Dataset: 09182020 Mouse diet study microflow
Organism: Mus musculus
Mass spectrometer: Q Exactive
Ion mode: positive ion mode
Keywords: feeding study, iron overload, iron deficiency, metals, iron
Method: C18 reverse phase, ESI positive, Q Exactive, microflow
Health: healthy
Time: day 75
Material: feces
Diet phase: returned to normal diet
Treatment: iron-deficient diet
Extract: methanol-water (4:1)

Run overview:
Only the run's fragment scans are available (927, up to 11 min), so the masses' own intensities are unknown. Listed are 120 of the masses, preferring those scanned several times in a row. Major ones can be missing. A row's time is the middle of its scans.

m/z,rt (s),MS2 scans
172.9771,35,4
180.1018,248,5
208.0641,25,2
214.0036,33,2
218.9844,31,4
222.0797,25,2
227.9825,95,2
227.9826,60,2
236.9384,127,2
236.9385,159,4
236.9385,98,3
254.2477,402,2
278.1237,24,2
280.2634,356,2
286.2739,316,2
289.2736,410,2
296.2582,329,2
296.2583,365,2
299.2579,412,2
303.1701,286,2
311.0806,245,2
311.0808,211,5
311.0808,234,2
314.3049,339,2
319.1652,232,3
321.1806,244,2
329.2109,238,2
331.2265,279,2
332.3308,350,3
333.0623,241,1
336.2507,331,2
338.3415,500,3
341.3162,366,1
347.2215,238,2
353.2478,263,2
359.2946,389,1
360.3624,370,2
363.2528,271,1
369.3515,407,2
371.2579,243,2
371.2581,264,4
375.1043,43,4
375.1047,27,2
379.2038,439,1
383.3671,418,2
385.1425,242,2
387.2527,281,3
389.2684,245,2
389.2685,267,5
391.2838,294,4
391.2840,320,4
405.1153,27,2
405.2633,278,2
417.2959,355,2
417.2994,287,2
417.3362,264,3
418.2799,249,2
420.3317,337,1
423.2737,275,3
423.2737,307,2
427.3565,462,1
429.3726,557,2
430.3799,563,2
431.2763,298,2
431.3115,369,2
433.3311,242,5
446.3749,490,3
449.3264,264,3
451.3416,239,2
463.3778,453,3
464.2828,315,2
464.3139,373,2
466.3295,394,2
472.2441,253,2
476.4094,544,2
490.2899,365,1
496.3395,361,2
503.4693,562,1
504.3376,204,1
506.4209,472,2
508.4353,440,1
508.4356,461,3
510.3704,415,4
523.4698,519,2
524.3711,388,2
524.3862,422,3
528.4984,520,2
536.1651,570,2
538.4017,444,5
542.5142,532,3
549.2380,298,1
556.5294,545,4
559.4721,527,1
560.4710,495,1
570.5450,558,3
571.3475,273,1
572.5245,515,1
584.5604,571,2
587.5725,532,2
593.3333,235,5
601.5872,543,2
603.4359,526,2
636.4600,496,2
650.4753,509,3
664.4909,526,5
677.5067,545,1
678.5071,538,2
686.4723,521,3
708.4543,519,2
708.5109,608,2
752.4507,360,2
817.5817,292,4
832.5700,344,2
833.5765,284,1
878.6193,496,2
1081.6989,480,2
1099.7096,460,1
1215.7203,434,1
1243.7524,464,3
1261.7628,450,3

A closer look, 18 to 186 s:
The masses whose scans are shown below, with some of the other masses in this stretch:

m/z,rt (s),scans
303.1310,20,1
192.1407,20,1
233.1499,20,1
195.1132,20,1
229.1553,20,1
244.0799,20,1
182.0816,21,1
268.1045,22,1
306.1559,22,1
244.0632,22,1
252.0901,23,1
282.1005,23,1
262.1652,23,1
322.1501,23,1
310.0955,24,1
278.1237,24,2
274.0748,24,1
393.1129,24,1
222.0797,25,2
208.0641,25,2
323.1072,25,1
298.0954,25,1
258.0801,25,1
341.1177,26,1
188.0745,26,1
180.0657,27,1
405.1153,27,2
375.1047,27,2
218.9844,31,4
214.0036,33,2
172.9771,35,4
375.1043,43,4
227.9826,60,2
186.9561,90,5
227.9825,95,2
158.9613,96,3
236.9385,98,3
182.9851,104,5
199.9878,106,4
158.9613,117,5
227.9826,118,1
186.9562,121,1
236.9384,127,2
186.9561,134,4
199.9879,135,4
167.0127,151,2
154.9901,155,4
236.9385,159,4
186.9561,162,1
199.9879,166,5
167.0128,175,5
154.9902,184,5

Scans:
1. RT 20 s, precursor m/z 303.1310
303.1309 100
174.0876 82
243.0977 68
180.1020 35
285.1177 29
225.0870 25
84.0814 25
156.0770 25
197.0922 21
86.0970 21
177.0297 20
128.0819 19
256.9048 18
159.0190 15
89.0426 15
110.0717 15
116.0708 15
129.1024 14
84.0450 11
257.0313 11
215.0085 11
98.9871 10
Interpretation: Low-mass fragments fit 174.0876 C6H12N3O3+, 156.0770 C6H10N3O2+, 129.1024 C6H13N2O+, 128.0819 C5H10N3O+, 116.0708 C5H10NO2+, 110.0717 C5H8N3+, 86.0970 C5H12N+, 84.0814 C5H10N+, 84.0450 C4H6NO+. Possible markers: 110.0717 (histidine immonium), 86.0970 (leucine or isoleucine immonium), 84.0814 (lysine or pipecolate immonium).

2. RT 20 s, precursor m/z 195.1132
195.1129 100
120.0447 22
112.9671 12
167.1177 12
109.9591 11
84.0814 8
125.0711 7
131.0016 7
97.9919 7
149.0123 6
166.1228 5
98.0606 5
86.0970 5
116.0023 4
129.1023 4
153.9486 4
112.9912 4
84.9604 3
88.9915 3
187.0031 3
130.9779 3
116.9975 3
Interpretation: Ion C10H15N2O2+, likely [M+H]+ of C10H14N2O2; structure open.

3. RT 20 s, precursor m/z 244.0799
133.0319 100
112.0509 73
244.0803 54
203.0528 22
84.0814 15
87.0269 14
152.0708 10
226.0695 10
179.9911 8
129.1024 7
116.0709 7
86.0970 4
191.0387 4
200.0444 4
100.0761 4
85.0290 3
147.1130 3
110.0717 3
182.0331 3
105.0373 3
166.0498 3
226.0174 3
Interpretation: Ion formula probably C8H15NNaO6+. This scan alone may not settle the call.

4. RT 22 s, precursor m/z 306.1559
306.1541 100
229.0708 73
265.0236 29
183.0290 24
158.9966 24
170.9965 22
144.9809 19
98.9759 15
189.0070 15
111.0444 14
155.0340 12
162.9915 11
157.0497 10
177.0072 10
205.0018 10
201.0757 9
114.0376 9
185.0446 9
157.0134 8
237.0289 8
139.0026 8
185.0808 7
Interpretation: Low-mass fragments fit 157.0497 C7H9O4+, 111.0444 C6H7O2+.

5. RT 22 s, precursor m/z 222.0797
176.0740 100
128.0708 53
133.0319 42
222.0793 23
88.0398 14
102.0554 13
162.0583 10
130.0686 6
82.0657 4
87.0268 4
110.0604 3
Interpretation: The ion is C8H16NO4S+. Class: Carboxylic acids and derivatives.
Peak assignments: 88.0398 C3H6NO2+ | 102.0554 C4H8NO2+ | 128.0708 C6H10NO2+ loss of C2H6O2S | 130.0686 C6H12NS+ loss of C2H4O4 | 133.0319 C5H9O2S+ loss of C3H7NO2 | 162.0583 C6H12NO2S+ loss of C2H4O2 | 176.0740 C7H14NO2S+ loss of CH2O2 | 222.0793 C8H16NO4S+ (precursor)

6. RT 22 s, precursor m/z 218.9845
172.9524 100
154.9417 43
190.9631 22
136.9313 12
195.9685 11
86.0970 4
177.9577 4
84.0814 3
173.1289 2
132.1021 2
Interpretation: Likely inorganic or metal-containing ion.

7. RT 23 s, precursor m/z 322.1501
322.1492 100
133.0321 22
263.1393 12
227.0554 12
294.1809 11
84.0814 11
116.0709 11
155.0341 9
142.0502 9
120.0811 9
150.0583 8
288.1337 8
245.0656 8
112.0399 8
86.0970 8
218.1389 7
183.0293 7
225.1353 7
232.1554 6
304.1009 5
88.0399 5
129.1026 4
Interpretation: Ion formula probably C13H24NO8+. This scan alone may not settle the call.
Peak assignments: 84.0814 C5H10N+ | 86.0970 C5H12N+ | 88.0399 C3H6NO2+ | 112.0399 C5H6NO2+ | 116.0709 C5H10NO2+ | 120.0811 C8H10N+ | 142.0502 C6H8NO3+ | 155.0341 C7H7O4+ | 218.1389 C10H20NO4+ | 227.0554 C10H11O6+ | 232.1554 C11H22NO4+ loss of C2H2O4 | 245.0656 C10H13O7+ | 322.1492 C13H24NO8+ (precursor)

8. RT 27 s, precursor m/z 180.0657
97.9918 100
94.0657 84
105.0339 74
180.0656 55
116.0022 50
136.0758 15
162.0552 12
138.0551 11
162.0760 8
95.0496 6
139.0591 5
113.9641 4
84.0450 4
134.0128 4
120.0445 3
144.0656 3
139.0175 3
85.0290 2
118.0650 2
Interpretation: Ion C9H10NO3+, likely [M+H]+ of C9H9NO3; structure open. Class: Benzene and substituted derivatives.
Peak assignments: 84.0450 C4H6NO+ loss of C5H4O2 | 94.0657 C6H8N+ loss of C3H2O3 | 95.0496 C6H7O+ loss of C3H3NO2 | 105.0339 C7H5O+ loss of C2H5NO2 | 136.0758 C8H10NO+ loss of CO2 | 138.0551 C7H8NO2+ loss of C2H2O | 162.0552 C9H8NO2+ loss of H2O | 180.0656 C9H10NO3+ (precursor)
Ranked candidates for C9H9NO3 [M+H]+: 4-Acetamidobenzoic acid, CC(=O)Nc1ccc(C(=O)O)cc1, p=0.39 | Hippuric acid, O=C(O)CNC(=O)c1ccccc1, p=0.05 | none of these, p=0.56

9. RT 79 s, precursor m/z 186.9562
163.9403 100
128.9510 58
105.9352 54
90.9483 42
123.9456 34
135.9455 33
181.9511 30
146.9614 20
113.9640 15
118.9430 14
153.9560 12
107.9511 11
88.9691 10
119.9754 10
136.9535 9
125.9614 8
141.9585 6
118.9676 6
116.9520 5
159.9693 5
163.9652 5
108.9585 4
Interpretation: Likely inorganic or metal-containing ion.

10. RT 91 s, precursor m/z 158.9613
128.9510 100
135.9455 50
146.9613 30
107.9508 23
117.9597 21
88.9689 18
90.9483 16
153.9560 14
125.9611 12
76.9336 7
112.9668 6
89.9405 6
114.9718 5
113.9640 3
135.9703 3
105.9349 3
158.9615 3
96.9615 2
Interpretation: Likely inorganic or metal-containing ion.

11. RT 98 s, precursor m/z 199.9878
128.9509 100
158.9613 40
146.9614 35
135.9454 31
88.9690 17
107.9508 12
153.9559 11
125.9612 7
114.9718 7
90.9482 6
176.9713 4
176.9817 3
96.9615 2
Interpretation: Likely inorganic or metal-containing ion.

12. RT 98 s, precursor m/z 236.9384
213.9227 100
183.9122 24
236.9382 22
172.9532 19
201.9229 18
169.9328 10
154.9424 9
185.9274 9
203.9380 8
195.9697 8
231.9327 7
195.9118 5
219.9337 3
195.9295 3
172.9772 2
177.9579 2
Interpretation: Likely inorganic or metal-containing ion.

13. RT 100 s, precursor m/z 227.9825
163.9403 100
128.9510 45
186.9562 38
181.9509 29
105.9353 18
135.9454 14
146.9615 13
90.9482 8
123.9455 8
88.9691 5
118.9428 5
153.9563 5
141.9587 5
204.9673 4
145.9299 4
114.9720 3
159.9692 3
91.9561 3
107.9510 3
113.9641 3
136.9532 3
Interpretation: Likely inorganic or metal-containing ion.

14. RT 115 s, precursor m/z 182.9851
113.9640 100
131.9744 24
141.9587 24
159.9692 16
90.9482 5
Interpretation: Likely inorganic or metal-containing ion.

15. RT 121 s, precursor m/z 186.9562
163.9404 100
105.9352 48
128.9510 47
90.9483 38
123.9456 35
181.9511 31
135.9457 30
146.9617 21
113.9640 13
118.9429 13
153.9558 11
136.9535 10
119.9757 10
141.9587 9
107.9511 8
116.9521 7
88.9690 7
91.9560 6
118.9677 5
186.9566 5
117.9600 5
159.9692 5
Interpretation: Likely inorganic or metal-containing ion.

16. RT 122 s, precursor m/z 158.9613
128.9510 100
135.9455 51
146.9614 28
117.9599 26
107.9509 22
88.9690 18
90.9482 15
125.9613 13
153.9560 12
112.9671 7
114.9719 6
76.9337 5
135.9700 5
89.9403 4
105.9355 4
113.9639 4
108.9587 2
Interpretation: Likely salt cluster ion.

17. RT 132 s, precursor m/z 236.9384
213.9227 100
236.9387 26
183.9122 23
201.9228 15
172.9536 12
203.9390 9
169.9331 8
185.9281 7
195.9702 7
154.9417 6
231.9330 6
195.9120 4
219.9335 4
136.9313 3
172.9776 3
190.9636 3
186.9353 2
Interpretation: Likely inorganic or metal-containing ion.

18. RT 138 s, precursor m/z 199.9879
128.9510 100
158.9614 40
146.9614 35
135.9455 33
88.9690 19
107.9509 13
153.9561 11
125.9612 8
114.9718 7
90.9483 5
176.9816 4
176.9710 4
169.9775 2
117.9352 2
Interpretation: Likely inorganic or metal-containing ion.

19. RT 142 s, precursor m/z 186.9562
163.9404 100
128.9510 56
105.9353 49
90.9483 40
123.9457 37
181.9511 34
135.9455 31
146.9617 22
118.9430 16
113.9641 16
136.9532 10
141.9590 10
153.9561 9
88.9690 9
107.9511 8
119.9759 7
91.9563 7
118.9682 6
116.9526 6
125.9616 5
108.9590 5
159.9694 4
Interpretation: Likely inorganic or metal-containing ion.

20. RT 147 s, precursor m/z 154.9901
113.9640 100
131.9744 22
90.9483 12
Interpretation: Likely inorganic or metal-containing ion.

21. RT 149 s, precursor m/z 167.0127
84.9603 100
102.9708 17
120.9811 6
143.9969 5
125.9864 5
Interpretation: Likely inorganic or metal-containing ion.

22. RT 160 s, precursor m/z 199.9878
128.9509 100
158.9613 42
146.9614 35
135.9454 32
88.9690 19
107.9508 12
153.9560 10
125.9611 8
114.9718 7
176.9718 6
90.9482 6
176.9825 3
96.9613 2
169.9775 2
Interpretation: Likely inorganic or metal-containing ion.

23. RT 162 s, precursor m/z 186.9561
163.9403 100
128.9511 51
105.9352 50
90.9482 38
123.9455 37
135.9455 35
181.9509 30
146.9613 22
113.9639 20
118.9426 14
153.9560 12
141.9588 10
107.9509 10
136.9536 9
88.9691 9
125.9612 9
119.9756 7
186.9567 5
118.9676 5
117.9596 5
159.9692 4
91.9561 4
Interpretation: Likely inorganic or metal-containing ion.

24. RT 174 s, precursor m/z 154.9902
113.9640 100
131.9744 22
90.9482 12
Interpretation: Likely inorganic or metal-containing ion.

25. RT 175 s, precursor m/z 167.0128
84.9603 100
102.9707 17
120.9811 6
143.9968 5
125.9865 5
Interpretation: Likely inorganic or metal-containing ion.

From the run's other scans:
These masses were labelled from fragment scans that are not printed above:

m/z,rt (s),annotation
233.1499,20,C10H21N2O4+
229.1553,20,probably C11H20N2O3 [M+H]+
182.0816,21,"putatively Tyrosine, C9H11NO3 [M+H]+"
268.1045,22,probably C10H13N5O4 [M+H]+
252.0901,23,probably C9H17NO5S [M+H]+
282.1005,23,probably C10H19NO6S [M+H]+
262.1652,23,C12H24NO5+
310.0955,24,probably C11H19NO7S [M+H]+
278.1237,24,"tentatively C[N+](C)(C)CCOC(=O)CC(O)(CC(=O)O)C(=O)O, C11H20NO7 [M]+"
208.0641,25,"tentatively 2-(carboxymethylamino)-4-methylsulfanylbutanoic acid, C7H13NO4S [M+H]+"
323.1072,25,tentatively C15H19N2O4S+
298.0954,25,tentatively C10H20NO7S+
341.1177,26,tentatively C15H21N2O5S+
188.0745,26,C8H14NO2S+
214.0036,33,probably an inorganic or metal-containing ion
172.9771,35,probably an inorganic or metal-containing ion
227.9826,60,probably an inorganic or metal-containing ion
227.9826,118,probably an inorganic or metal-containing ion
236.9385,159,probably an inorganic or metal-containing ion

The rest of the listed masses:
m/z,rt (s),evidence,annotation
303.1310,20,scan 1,unlabelled
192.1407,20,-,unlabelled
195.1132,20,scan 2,probably C10H14N2O2 [M+H]+
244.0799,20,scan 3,tentatively C8H15NNaO6+
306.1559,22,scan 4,unlabelled
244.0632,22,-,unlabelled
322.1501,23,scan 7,tentatively C13H24NO8+
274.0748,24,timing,probably [M+H-2H2O]+ of the molecule that gives 310.0955 (C11H19NO7S)
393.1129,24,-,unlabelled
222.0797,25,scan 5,C8H16NO4S+
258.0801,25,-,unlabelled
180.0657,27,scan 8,probably C9H9NO3 [M+H]+
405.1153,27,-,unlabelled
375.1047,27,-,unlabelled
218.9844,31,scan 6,probably an inorganic or metal-containing ion
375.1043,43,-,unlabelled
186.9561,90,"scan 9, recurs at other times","probably an inorganic or metal-containing ion (perhaps background, or a peak's tail)"
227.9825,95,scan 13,probably an inorganic or metal-containing ion
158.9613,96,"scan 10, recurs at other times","probably an inorganic or metal-containing ion (perhaps background, or a peak's tail)"
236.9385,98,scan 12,probably an inorganic or metal-containing ion
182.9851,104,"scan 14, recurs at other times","probably an inorganic or metal-containing ion (perhaps background, or a peak's tail)"
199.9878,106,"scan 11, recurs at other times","probably an inorganic or metal-containing ion (perhaps background, or a peak's tail)"
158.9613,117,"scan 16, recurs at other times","probably a salt cluster ion (perhaps background, or a peak's tail)"
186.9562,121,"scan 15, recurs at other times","probably an inorganic or metal-containing ion (perhaps background, or a peak's tail)"
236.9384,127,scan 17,probably an inorganic or metal-containing ion
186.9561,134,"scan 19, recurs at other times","probably an inorganic or metal-containing ion (perhaps background, or a peak's tail)"
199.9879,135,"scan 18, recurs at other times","probably an inorganic or metal-containing ion (perhaps background, or a peak's tail)"
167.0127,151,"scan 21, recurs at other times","probably an inorganic or metal-containing ion (perhaps background, or a peak's tail)"
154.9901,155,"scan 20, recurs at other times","probably an inorganic or metal-containing ion (perhaps background, or a peak's tail)"
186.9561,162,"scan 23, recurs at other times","probably an inorganic or metal-containing ion (perhaps background, or a peak's tail)"
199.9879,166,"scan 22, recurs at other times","probably an inorganic or metal-containing ion (perhaps background, or a peak's tail)"
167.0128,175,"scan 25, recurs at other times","probably an inorganic or metal-containing ion (perhaps background, or a peak's tail)"
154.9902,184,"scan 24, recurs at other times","probably an inorganic or metal-containing ion (perhaps background, or a peak's tail)"

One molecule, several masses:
- At 24 s, 2 masses probably come from one molecule, C11H19NO7S: 310.0955 [M+H]+ and 274.0748 [M+H-2H2O]+.